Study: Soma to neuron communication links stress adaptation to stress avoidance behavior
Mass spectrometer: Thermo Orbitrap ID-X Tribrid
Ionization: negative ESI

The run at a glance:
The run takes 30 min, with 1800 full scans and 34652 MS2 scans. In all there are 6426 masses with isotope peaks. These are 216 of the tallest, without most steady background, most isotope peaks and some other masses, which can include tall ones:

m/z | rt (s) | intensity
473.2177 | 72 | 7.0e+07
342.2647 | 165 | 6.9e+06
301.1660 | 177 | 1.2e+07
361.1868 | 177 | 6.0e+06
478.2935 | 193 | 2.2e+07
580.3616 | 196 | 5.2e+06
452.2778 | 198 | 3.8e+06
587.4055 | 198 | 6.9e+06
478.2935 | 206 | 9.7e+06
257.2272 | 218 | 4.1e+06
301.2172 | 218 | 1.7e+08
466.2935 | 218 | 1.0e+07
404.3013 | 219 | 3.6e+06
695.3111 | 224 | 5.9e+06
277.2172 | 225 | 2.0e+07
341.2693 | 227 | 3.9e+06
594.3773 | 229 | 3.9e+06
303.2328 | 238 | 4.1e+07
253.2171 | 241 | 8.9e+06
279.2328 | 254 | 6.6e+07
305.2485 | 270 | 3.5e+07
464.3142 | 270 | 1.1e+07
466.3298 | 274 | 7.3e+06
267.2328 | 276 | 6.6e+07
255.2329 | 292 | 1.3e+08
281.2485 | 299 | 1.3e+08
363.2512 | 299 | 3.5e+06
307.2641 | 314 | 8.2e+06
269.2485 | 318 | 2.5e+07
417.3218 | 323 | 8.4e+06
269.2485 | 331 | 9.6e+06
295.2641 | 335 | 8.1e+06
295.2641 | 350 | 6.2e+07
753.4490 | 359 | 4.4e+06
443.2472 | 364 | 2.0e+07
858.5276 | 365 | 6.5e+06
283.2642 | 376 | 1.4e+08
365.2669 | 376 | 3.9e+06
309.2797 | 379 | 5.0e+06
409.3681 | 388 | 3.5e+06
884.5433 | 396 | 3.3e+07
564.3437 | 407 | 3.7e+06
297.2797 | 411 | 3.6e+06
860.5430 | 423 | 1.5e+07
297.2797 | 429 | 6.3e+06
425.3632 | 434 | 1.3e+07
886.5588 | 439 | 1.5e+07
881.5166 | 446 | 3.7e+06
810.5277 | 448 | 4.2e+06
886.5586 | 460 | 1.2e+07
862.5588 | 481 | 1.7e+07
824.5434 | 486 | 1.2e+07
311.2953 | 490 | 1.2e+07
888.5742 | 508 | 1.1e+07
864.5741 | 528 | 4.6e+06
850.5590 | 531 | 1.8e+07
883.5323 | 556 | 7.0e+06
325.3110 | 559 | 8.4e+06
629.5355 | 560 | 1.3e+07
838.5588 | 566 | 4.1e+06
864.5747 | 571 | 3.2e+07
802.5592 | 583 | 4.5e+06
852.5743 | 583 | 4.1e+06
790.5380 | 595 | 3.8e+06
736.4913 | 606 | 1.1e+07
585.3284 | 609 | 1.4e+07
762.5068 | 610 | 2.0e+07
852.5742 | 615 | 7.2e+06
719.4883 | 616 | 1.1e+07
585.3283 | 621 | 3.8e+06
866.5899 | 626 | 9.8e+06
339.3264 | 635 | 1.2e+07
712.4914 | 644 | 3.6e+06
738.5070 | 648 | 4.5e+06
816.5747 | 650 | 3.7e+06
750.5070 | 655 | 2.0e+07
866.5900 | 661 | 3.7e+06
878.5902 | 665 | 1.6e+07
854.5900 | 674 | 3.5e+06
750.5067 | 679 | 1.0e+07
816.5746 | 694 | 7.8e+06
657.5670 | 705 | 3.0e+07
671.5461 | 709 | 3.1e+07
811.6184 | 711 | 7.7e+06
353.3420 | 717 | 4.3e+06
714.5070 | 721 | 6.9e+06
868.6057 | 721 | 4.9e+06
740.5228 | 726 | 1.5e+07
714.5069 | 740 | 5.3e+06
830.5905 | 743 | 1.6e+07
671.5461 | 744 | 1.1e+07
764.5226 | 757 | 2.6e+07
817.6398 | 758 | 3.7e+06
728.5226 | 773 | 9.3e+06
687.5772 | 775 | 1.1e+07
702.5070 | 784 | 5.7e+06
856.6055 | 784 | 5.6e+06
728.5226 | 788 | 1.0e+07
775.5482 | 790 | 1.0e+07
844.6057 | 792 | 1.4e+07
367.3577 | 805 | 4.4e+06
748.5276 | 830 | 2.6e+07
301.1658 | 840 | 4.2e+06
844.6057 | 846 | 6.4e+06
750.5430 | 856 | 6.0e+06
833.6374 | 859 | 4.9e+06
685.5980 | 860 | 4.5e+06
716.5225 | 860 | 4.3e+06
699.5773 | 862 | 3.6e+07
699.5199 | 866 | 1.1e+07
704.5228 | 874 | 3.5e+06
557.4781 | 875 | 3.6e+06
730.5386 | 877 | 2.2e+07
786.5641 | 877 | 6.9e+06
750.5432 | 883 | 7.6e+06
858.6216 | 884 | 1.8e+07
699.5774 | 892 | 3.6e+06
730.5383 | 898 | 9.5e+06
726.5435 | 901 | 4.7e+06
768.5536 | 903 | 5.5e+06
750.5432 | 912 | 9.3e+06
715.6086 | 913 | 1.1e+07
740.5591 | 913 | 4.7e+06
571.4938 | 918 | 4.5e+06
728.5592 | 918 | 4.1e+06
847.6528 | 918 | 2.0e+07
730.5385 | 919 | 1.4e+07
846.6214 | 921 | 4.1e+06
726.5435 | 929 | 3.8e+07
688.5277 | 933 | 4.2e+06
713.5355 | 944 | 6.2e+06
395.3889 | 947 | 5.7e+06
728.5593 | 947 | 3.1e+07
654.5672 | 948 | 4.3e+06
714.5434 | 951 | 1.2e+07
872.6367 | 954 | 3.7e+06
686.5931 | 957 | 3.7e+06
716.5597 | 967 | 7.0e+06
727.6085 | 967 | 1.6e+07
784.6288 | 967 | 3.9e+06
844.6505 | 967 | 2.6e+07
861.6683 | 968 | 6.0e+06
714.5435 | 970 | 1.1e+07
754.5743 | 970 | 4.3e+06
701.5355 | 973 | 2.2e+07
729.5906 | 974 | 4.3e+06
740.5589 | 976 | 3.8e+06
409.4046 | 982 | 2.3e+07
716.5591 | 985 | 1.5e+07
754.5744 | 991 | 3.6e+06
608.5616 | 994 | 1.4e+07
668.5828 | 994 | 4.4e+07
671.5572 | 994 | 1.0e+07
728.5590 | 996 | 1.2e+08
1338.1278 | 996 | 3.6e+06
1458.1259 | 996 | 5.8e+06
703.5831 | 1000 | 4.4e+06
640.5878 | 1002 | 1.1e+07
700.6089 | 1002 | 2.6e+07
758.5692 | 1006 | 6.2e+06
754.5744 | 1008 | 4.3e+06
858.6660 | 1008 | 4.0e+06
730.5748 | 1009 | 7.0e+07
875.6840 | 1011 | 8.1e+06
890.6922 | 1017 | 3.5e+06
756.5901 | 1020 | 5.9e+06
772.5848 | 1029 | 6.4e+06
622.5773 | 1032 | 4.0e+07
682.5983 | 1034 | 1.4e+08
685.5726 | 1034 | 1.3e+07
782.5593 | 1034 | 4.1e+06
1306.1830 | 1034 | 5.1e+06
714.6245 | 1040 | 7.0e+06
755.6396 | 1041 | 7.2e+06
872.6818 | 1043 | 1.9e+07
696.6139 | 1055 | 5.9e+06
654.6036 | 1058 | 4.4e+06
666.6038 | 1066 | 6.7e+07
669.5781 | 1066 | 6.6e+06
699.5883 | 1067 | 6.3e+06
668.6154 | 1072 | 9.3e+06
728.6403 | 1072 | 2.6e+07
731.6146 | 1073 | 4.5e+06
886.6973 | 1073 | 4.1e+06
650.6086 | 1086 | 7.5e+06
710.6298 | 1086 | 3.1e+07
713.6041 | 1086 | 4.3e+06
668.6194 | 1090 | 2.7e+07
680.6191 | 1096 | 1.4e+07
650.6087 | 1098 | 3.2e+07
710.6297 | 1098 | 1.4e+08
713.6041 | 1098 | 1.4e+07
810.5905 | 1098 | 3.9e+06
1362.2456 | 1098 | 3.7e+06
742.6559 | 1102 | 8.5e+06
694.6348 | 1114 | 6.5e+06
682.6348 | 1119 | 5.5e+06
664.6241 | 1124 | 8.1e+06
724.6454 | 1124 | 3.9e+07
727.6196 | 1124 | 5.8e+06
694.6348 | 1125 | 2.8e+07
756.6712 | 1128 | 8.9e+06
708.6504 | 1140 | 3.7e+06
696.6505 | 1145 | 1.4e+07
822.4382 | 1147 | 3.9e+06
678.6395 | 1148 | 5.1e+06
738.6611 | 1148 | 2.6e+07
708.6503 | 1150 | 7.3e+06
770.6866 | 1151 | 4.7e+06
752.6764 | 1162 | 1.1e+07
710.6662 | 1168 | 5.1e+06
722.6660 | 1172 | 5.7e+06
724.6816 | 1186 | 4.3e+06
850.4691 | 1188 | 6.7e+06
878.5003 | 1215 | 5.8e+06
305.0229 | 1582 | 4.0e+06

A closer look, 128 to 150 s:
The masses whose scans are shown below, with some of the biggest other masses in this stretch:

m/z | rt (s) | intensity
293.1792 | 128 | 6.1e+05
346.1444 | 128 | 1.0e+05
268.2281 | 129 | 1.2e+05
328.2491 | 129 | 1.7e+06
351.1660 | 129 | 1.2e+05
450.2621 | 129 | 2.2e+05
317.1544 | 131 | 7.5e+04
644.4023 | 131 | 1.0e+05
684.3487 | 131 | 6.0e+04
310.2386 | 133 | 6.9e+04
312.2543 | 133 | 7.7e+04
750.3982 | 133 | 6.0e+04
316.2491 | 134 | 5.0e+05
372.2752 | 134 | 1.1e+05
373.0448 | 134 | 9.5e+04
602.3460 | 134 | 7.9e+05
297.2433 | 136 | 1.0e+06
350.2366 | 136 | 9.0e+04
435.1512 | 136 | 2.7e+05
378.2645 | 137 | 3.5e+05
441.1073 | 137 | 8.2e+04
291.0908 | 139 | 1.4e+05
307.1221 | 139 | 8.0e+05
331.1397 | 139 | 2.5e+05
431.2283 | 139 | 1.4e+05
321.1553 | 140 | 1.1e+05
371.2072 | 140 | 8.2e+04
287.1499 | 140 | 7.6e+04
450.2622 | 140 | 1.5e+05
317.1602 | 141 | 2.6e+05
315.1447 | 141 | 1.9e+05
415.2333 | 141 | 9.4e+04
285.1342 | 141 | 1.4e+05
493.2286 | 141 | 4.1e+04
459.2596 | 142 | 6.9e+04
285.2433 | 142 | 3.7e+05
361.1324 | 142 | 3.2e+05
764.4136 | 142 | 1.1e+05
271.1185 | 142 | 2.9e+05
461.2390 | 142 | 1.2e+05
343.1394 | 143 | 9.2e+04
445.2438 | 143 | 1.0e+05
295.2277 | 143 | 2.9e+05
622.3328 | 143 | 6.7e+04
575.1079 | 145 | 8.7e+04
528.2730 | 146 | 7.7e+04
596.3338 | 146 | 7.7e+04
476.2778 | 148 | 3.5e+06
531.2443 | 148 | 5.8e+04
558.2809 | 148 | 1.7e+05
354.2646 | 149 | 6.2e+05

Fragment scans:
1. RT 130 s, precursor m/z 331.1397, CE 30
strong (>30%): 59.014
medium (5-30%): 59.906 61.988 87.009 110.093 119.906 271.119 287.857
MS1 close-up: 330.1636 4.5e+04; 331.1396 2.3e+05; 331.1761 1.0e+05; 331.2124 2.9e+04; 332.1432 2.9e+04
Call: Composition C15H23O8-; not identified further.
Peak assignments: 59.014: C2H3O2-; 87.009: C3H3O3-; 271.119: C13H19O6- (loss of C2H4O2)

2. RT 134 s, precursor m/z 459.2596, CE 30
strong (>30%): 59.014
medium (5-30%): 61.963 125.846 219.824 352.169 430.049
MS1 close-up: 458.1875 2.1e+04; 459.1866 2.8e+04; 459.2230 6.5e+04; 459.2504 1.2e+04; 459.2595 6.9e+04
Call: Ion formula probably C23H39O9-. Another ion of the same compound would help confirm this. The spectrum may be mixed.

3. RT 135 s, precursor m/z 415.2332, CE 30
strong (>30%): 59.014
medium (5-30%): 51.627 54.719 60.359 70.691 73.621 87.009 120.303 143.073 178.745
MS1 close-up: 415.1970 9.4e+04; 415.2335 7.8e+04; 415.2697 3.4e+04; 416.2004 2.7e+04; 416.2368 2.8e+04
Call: Composition C21H35O8-; not identified further. Much of the strong signal is not assigned to this ion. The spectrum may be mixed.

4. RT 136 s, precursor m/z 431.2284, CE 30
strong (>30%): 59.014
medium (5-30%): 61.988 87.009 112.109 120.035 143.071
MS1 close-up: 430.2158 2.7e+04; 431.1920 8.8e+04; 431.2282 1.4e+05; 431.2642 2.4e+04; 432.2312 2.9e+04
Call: Composition C21H35O9-; not identified further. A better scan would help confirm this. The spectrum may be mixed.
Peak assignments: 59.014: C2H3O2-; 87.009: C3H3O3-; 143.071: C7H11O3-

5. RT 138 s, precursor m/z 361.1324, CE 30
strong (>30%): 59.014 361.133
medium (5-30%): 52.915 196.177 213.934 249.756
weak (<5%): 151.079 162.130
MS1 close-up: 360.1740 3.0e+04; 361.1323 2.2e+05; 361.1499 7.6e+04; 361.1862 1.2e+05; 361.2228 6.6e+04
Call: Ranked ion formulas (unconfirmed): C16H25O7S-, score 0.09. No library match. The spectrum may be mixed.

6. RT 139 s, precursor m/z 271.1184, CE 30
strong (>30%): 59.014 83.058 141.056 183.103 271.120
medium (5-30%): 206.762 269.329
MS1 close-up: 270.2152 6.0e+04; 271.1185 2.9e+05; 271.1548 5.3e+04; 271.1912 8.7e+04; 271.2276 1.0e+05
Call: Composition C13H19O6-; not identified further. A better scan would help confirm this. The spectrum may be mixed.
Peak assignments: 59.014: C2H3O2-; 141.056: C7H9O3-; 183.103: C10H15O3- (loss of C3H4O3); 271.120: C13H19O6- (precursor)

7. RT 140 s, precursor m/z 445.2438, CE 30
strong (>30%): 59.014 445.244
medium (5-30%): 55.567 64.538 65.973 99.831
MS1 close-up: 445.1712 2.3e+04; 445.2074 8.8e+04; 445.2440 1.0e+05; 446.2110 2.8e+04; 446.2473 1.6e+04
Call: Ion formula probably C22H37O9-. A better scan would help confirm this. The spectrum may be mixed.

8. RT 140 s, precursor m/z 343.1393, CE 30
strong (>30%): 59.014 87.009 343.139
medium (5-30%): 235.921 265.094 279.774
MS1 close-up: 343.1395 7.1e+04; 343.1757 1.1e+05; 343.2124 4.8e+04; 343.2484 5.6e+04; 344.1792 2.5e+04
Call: Ion formula probably C16H23O8-. The spectrum may be mixed.
Peak assignments: 59.014: C2H3O2-; 87.009: C3H3O3-; 343.139: C16H23O8- (precursor)

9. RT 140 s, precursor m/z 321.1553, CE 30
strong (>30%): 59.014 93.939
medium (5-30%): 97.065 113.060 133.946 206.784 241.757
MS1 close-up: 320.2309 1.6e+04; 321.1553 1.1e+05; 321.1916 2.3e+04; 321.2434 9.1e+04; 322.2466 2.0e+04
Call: Ion formula probably C14H25O8-. A better scan would help confirm this. The spectrum may be mixed.
Peak assignments: 59.014: C2H3O2-; 97.065: C6H9O-; 113.060: C6H9O2-

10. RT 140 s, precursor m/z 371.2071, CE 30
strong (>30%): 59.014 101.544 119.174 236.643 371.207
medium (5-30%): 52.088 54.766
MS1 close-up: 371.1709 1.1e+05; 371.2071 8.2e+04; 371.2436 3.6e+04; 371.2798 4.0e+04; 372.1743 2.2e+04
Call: Composition C19H31O7-; not identified further. A better scan would help confirm this. Much of the strong signal is not assigned to this ion. The spectrum may be mixed.

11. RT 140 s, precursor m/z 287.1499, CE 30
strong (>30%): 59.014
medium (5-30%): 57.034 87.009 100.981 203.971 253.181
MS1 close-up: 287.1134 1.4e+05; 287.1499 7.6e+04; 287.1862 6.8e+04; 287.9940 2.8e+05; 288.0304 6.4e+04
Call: Composition C14H23O6-; not identified further. A better scan would help confirm this. The spectrum may be mixed.
Peak assignments: 57.034: C3H5O-; 59.014: C2H3O2-; 87.009: C3H3O3-

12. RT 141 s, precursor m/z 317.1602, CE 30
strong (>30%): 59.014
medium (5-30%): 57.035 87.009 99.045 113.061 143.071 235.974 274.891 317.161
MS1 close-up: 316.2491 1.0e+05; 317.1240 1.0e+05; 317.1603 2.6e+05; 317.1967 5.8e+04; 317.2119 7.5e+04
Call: Ion formula probably C15H25O7-. The spectrum may be mixed.
Peak assignments: 57.035: C3H5O-; 59.014: C2H3O2-; 87.009: C3H3O3-; 99.045: C5H7O2-; 113.061: C6H9O2-; 143.071: C7H11O3-; 317.161: C15H25O7- (precursor)

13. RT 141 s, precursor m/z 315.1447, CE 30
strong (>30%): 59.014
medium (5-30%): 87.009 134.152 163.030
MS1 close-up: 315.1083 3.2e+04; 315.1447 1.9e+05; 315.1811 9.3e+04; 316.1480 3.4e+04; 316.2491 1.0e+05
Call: Composition C15H23O7-; not identified further. A better scan would help confirm this.
Peak assignments: 59.014: C2H3O2-; 87.009: C3H3O3-

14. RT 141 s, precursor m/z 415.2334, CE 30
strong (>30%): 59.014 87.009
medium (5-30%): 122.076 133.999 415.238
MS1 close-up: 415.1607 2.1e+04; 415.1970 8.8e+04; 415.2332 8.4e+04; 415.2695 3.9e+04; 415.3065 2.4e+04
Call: Ion formula probably C21H35O8-. The spectrum may be mixed.
Peak assignments: 59.014: C2H3O2-; 87.009: C3H3O3-; 415.238: C21H35O8- (precursor)

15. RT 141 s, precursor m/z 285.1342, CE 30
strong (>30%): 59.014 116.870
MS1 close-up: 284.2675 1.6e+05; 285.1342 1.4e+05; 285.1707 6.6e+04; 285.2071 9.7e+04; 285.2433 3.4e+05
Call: Ion formula probably C14H21O6-. A better scan would help confirm this. The spectrum may be mixed.
Peak assignments: 59.014: C2H3O2-

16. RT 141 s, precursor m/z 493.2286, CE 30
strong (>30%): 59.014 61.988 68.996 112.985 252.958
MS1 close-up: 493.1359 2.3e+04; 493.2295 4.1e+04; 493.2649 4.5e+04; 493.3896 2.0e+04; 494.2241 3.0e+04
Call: Composition C22H37O12-; not identified further. Another ion of the same compound would help confirm this. Much of the strong signal is not assigned to this ion. The spectrum may be mixed.

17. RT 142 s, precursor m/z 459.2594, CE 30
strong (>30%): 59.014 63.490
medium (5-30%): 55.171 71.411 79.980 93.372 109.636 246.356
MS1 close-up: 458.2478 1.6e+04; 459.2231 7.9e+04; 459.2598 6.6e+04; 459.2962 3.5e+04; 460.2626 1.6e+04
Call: Ion formula probably C23H39O9-. A better scan would help confirm this. Much of the strong signal is not assigned to this ion. The spectrum may be mixed.

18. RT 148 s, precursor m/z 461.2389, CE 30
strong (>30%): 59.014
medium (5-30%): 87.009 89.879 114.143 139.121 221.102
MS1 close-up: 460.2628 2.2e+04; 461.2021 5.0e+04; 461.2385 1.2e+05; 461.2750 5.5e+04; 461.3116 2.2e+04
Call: Ion formula probably C22H37O10-. The spectrum may be mixed.
Peak assignments: 59.014: C2H3O2-; 87.009: C3H3O3-

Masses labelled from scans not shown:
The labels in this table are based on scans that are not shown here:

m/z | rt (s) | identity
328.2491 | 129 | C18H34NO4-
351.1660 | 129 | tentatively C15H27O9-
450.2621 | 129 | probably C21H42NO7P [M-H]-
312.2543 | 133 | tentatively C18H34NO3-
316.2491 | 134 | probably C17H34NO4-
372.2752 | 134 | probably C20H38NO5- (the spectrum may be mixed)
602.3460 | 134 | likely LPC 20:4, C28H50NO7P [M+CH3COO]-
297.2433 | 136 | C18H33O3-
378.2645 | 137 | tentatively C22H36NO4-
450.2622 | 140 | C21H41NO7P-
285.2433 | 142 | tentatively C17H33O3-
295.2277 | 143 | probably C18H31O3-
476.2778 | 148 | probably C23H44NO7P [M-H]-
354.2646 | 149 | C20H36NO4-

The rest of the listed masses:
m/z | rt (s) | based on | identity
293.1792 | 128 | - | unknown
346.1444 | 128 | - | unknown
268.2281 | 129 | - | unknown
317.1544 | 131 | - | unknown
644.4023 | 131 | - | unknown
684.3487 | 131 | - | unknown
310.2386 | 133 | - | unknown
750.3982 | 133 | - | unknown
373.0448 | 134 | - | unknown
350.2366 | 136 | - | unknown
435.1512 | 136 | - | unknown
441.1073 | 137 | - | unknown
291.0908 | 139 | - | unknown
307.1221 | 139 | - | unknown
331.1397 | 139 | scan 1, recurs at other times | C15H23O8- (perhaps background, or a peak's tail)
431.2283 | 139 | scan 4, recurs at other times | probably C21H35O9- (the spectrum may be mixed) (perhaps background, or a peak's tail)
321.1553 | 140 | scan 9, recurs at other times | tentatively C14H25O8- (the spectrum may be mixed) (perhaps background, or a peak's tail)
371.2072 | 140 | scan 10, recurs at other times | probably C19H31O7- (the spectrum may be mixed) (perhaps background, or a peak's tail)
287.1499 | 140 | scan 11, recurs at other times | probably C14H23O6- (the spectrum may be mixed) (perhaps background, or a peak's tail)
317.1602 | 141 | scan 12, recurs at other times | tentatively C15H25O7- (the spectrum may be mixed) (perhaps background, or a peak's tail)
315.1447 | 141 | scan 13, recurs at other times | probably C15H23O7- (perhaps background, or a peak's tail)
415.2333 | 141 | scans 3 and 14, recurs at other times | probably C21H35O8- (the spectrum may be mixed) (perhaps background, or a peak's tail)
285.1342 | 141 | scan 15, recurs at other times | tentatively C14H21O6- (the spectrum may be mixed) (perhaps background, or a peak's tail)
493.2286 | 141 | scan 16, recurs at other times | probably C22H37O12- (the spectrum may be mixed) (perhaps background, or a peak's tail)
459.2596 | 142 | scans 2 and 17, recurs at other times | tentatively C23H39O9- (the spectrum may be mixed) (perhaps background, or a peak's tail)
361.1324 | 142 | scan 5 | unknown
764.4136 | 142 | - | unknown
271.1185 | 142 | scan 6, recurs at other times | probably C13H19O6- (the spectrum may be mixed) (perhaps background, or a peak's tail)
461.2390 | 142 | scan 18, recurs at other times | tentatively C22H37O10- (the spectrum may be mixed) (perhaps background, or a peak's tail)
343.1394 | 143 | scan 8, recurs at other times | tentatively C16H23O8- (the spectrum may be mixed) (perhaps background, or a peak's tail)
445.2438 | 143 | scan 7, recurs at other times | tentatively C22H37O9- (the spectrum may be mixed) (perhaps background, or a peak's tail)
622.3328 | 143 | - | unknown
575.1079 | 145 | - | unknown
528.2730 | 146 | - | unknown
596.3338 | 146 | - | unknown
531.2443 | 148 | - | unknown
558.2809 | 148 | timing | probably [M-H+CH3COONa]- of the molecule that gives 476.2778 (C23H44NO7P)

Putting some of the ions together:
- At 148 s, 2 masses probably come from one molecule, C23H44NO7P: 476.2778 [M-H]- and 558.2809 [M-H+CH3COONa]-.